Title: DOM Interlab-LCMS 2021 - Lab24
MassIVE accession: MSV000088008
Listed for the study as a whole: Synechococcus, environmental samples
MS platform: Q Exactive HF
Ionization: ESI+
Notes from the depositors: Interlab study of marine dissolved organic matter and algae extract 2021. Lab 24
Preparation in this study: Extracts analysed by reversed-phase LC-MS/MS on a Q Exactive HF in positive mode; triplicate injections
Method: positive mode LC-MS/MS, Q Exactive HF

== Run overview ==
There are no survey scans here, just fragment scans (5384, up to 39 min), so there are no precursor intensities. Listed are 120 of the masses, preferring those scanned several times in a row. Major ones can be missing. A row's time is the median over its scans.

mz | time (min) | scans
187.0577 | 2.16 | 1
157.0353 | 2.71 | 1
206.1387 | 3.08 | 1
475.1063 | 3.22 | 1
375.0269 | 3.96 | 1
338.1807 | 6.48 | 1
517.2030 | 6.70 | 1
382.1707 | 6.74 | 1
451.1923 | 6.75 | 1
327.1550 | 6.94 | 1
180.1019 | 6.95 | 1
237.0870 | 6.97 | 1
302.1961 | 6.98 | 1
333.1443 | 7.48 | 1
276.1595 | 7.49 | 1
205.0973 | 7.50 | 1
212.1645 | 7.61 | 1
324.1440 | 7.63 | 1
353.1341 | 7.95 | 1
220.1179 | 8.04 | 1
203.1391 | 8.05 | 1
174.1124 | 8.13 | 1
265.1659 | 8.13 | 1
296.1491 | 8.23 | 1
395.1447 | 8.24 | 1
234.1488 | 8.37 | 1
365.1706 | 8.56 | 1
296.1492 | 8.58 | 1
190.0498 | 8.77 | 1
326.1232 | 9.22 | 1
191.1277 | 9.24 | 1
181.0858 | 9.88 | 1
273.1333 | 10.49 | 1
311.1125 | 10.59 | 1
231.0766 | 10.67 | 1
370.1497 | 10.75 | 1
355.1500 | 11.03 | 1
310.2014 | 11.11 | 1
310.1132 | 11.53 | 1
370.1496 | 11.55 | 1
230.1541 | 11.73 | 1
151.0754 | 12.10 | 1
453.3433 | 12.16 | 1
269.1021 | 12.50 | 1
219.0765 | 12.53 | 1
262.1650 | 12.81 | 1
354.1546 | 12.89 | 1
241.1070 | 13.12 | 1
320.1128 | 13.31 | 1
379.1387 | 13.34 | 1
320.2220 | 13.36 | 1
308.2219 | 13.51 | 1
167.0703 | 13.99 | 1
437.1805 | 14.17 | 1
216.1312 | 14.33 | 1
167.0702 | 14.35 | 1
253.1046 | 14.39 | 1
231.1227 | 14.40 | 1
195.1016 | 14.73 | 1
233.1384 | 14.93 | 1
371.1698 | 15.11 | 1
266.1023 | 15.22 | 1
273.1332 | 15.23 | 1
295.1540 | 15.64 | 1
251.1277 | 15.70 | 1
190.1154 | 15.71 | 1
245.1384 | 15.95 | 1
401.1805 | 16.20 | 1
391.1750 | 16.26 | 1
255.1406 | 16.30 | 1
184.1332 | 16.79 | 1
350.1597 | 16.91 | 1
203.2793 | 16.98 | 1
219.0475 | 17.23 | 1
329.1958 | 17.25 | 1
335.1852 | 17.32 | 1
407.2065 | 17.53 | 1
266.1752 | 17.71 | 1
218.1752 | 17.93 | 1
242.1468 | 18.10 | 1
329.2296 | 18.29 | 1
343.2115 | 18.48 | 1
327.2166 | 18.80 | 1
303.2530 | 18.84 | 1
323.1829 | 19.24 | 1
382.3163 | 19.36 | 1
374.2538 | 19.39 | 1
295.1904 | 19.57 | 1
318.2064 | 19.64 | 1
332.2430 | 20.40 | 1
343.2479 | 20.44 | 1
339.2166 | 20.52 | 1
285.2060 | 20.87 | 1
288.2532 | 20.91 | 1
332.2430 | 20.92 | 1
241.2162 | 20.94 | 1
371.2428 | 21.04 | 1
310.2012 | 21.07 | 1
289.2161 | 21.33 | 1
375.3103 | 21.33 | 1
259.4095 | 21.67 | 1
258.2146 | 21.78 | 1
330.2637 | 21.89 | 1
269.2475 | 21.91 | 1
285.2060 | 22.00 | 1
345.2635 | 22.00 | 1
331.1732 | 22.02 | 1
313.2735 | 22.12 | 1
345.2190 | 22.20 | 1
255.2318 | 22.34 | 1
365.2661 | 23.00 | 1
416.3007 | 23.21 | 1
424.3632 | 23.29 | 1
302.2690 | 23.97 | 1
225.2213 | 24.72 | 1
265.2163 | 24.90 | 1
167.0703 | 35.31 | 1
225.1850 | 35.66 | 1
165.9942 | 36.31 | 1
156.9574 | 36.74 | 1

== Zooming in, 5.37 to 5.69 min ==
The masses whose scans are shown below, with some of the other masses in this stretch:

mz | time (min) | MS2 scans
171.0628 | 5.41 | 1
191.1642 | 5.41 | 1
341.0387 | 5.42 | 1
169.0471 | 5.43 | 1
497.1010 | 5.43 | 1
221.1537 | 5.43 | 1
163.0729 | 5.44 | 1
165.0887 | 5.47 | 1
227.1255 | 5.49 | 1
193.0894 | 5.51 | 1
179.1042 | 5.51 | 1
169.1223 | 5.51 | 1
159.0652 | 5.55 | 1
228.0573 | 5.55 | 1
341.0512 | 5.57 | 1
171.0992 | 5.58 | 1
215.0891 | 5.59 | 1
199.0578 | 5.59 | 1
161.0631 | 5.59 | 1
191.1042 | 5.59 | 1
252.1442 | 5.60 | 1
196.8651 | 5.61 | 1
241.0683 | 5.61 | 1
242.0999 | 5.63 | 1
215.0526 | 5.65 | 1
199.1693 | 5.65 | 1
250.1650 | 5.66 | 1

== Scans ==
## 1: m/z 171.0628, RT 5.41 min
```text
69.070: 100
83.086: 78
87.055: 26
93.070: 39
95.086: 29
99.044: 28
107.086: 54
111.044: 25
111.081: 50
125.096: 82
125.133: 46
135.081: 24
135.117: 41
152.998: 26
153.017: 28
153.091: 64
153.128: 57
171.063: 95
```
Ion C6H12NaO4+, likely [M+Na]+ of C6H12O4; structure open.

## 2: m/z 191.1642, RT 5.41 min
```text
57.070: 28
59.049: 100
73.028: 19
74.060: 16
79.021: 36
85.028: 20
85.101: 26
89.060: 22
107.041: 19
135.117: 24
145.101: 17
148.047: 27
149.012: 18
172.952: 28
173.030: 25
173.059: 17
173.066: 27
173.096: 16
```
Ion formula probably C10H23O3+.

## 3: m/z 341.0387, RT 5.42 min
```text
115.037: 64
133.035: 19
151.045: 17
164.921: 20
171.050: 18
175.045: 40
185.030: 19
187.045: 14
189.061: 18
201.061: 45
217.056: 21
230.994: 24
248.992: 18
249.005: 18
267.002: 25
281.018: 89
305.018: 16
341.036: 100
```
Mass differences fit 2 H2O to 305.018, C2H4O2 to 281.018. No formula scored well. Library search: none.

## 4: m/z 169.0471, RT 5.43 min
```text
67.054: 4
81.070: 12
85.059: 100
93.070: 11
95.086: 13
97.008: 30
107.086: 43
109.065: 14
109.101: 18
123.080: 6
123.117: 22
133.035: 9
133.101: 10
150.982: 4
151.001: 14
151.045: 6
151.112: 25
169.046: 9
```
Ion formula probably C6H10NaO4+. Much of the strong signal is not assigned to this ion.

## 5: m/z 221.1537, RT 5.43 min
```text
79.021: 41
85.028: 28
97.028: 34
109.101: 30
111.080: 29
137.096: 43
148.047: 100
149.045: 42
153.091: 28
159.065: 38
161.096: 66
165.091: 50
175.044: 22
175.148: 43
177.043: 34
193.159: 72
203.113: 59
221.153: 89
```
Ion C14H21O2+, likely [M+H]+ of C14H20O2; structure open. Estimated probability 0.90.
Peaks: 85.028 = C4H5O2+ (C10H16 lost) | 97.028 = C5H5O2+ (C9H16 lost) | 109.101 = C8H13+ (C6H8O2 lost) | 111.080 = C7H11O+ (C7H10O lost) | 137.096 = C9H13O+ (C5H8O lost) | 153.091 = C9H13O2+ (C5H8 lost) | 161.096 = C11H13O+ (C3H8O lost) | 165.091 = C10H13O2+ (C4H8 lost) | 175.148 = C13H19+ (CH2O2 lost) | 193.159 = C13H21O+ (CO lost) | 221.153 = precursor

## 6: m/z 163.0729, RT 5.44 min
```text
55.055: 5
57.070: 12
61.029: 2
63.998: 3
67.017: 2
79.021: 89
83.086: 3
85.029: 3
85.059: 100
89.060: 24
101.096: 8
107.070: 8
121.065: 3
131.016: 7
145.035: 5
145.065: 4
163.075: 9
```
Ion C10H11O2+, likely [M+H]+ of C10H10O2; structure open. Much of the strong signal is not assigned to this ion.

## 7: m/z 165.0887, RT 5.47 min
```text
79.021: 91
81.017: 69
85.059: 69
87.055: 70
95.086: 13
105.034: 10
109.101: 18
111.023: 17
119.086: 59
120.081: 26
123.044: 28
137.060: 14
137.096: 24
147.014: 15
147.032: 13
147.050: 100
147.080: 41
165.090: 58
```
Small ions: 120.081 C8H10N+, 109.101 C8H13+, 95.086 C7H11+. Often a marker: 120.081 (phenylalanine immonium); isomers are possible. No formula scored well. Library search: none.

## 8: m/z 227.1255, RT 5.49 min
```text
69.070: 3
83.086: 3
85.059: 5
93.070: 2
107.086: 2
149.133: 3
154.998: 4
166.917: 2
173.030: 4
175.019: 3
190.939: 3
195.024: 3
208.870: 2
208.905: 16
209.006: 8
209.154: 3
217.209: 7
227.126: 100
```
Ion formula probably C10H20NaO4+. A better scan would help confirm this.

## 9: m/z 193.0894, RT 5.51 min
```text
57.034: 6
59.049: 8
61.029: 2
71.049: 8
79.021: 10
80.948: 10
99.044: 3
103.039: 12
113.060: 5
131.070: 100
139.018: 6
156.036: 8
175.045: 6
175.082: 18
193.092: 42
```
Ion formula probably C8H17O3S+. Estimated probability 0.87.
Peaks: 57.034 = C3H5O+ (C5H12O2S lost) | 59.049 = C3H7O+ (C5H10O2S lost) | 71.049 = C4H7O+ (C4H10O2S lost) | 79.021 = C2H7OS+ (C6H10O2 lost) | 103.039 = C4H7O3+ (C4H10S lost) | 113.060 = C6H9O2+ | 131.070 = C6H11O3+ (C2H6S lost) | 193.092 = precursor

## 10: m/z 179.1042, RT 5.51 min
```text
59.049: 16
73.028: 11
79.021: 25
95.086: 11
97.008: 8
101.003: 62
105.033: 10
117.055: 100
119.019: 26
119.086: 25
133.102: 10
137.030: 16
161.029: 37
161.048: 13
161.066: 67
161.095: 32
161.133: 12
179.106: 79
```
Ion C11H15O2+, likely [M+H]+ of C11H14O2; structure open.

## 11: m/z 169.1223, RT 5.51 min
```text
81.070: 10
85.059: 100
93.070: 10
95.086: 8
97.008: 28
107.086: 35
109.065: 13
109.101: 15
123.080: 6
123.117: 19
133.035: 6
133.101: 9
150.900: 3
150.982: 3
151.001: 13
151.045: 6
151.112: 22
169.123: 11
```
Ion C10H17O2+, likely [M+H]+ of C10H16O2; structure open.

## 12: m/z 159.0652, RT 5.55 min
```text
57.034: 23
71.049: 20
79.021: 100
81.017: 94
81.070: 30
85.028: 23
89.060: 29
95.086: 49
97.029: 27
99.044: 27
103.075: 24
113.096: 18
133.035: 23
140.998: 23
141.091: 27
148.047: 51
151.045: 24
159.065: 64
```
Ion C7H11O4+, likely [M+H]+ of C7H10O4; structure open.

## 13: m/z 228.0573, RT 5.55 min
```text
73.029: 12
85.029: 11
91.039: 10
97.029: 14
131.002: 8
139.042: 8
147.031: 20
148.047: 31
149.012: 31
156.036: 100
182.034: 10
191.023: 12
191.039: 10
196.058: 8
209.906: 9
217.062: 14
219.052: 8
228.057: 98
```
Small ions: 73.029 C3H5O2+. No formula scored well. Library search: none.

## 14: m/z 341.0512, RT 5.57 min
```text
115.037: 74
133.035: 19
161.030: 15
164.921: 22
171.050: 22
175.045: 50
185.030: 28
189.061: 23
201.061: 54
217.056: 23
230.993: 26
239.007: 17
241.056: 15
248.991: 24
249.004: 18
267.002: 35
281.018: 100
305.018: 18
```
Ion formula probably C9H18NaO10S+.

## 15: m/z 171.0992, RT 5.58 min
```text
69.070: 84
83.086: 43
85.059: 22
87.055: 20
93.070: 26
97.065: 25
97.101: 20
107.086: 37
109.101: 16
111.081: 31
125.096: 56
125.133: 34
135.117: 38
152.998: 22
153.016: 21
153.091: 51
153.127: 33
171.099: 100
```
Small ions: 97.065 C6H9O+. No formula scored well. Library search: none.

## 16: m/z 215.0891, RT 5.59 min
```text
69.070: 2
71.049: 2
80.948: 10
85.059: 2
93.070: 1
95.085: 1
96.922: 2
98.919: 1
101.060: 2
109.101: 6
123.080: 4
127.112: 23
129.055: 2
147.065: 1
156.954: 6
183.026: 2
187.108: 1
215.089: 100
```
Ion formula probably C8H16NaO5+. The call may need more than this one scan. Estimated probability 0.74.
Peaks: 69.070 = C5H9+ (C3H7NaO5 lost) | 71.049 = C4H7O+ (C4H9NaO4 lost) | 93.070 = C7H9+ | 95.085 = C7H11+ | 101.060 = C5H9O2+ (C3H7NaO3 lost) | 123.080 = C8H11O+ | 129.055 = C6H9O3+ | 147.065 = C6H11O4+ (C2H5NaO lost) | 215.089 = precursor

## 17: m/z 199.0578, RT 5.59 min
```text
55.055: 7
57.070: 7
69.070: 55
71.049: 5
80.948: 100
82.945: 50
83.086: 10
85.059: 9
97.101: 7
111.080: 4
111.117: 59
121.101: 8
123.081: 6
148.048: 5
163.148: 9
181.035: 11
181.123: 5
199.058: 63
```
Ion formula probably C7H12NaO5+. Much of the strong signal is not assigned to this ion.

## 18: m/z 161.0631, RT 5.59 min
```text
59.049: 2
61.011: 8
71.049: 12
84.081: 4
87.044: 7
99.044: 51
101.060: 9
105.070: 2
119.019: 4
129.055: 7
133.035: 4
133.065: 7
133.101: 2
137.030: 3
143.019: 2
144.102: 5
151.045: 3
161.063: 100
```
Ion formula probably C7H13O2S+. The call may need more than this one scan. Estimated probability 0.70.
Peaks: 59.049 = C3H7O+ (C4H6OS lost) | 61.011 = C2H5S+ (C5H8O2 lost) | 71.049 = C4H7O+ (C3H6OS lost) | 87.044 = C4H7O2+ (C3H6S lost) | 99.044 = C5H7O2+ (C2H6S lost) | 101.060 = C5H9O2+ (C2H4S lost) | 161.063 = precursor

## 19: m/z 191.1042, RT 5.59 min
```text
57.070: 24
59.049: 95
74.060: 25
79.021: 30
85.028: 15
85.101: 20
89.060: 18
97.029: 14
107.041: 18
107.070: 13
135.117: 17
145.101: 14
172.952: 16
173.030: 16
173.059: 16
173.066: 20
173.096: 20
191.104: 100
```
Ion formula probably C10H16NaO2+. A better scan would help confirm this.

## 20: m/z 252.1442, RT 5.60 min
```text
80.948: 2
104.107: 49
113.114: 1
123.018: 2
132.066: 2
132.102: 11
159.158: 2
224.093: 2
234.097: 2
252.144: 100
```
Ion C10H22NO6+, likely [M]+ of C10H22NO6; structure open. Estimated probability 0.79.
Candidates for C10H22NO6 [M]+, with the chance of each: C[N+](C)(C)CCOC(=O)C(O)C(O)C(O)CO (in silico) 0.20 | something else 0.80
Peaks: 104.107 = C5H14NO+ (C5H8O5 lost) | 132.102 = C6H14NO2+ (C4H8O4 lost) | 252.144 = precursor

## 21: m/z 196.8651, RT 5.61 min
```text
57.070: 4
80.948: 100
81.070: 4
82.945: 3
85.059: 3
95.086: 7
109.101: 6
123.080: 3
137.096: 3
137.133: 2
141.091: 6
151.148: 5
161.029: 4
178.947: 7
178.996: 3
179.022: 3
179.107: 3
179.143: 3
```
No formula scored well. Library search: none.

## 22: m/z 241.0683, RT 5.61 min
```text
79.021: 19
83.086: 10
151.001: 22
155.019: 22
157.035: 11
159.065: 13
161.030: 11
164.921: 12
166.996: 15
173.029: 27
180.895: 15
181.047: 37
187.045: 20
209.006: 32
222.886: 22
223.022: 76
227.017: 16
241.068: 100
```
The ion is C9H14NaO6+.

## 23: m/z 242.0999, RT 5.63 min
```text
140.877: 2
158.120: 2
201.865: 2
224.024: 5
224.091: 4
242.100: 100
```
The ion is C9H17NNaO5+. This ion alone may not settle the call.

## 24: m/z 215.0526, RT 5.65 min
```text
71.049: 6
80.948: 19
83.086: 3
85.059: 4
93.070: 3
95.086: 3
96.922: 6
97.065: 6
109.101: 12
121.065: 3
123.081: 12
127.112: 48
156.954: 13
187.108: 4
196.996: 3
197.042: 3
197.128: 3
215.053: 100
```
Ion formula probably C7H12NaO6+.

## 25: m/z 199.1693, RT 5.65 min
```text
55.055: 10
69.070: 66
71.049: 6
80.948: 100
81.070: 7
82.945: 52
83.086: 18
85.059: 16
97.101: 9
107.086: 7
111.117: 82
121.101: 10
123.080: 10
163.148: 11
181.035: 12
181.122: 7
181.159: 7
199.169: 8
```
The ion is C12H23O2+. Estimated probability 1.00.
Peaks: 55.055 = C4H7+ (C8H16O2 lost) | 69.070 = C5H9+ (C7H14O2 lost) | 71.049 = C4H7O+ (C8H16O lost) | 81.070 = C6H9+ (C6H14O2 lost) | 83.086 = C6H11+ (C6H12O2 lost) | 97.101 = C7H13+ (C5H10O2 lost) | 107.086 = C8H11+ | 111.117 = C8H15+ (C4H8O2 lost) | 121.101 = C9H13+ | 163.148 = C12H19+ (2 H2O lost) | 181.159 = C12H21O+ (H2O lost) | 199.169 = precursor

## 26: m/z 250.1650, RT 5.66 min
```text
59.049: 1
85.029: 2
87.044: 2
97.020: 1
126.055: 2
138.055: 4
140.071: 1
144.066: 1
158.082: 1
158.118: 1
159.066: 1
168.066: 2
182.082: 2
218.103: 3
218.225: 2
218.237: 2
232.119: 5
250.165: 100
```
Small ions: 158.118 C8H16NO2+, 87.044 C4H7O2+, 59.049 C3H7O+. No formula scored well. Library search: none.

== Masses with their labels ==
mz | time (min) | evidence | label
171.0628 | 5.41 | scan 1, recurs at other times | probably C6H12O4 [M+Na]+ (perhaps background, or a peak's tail)
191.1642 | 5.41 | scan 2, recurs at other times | tentatively C10H23O3+ (perhaps background, or a peak's tail)
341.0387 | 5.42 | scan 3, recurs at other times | unlabelled (perhaps background, or a peak's tail)
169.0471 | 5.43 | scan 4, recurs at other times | tentatively C6H10NaO4+ (the spectrum may be mixed) (perhaps background, or a peak's tail)
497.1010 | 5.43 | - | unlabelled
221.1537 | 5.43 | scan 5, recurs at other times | probably C14H20O2 [M+H]+ (perhaps background, or a peak's tail)
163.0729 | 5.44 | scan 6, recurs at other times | probably C10H10O2 [M+H]+ (the spectrum may be mixed) (perhaps background, or a peak's tail)
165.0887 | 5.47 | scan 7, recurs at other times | unlabelled (perhaps background, or a peak's tail)
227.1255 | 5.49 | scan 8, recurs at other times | tentatively C10H20NaO4+ (perhaps background, or a peak's tail)
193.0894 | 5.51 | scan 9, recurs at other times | tentatively C8H17O3S+ (perhaps background, or a peak's tail)
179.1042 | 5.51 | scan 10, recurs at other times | probably C11H14O2 [M+H]+ (perhaps background, or a peak's tail)
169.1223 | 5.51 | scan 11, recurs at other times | probably C10H16O2 [M+H]+ (perhaps background, or a peak's tail)
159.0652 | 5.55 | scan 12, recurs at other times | probably C7H10O4 [M+H]+ (perhaps background, or a peak's tail)
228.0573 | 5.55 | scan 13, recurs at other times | unlabelled (perhaps background, or a peak's tail)
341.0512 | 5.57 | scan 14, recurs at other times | tentatively C9H18NaO10S+ (perhaps background, or a peak's tail)
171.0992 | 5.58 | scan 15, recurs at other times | unlabelled (perhaps background, or a peak's tail)
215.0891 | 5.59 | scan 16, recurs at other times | tentatively C8H16NaO5+ (perhaps background, or a peak's tail)
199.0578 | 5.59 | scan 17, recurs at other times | tentatively C7H12NaO5+ (the spectrum may be mixed) (perhaps background, or a peak's tail)
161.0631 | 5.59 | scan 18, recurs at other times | tentatively C7H13O2S+ (perhaps background, or a peak's tail)
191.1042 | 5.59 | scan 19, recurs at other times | tentatively C10H16NaO2+ (perhaps background, or a peak's tail)
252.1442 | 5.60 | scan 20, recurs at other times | probably C10H22NO6 [M]+ (perhaps background, or a peak's tail)
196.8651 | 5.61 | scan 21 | unlabelled
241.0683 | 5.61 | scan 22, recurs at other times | probably C9H14NaO6+ (perhaps background, or a peak's tail)
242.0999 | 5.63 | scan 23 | probably C9H17NNaO5+
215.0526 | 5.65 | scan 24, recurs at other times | tentatively C7H12NaO6+ (perhaps background, or a peak's tail)
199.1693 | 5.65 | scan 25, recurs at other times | C12H23O2+ (perhaps background, or a peak's tail)
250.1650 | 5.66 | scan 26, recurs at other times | unlabelled (perhaps background, or a peak's tail)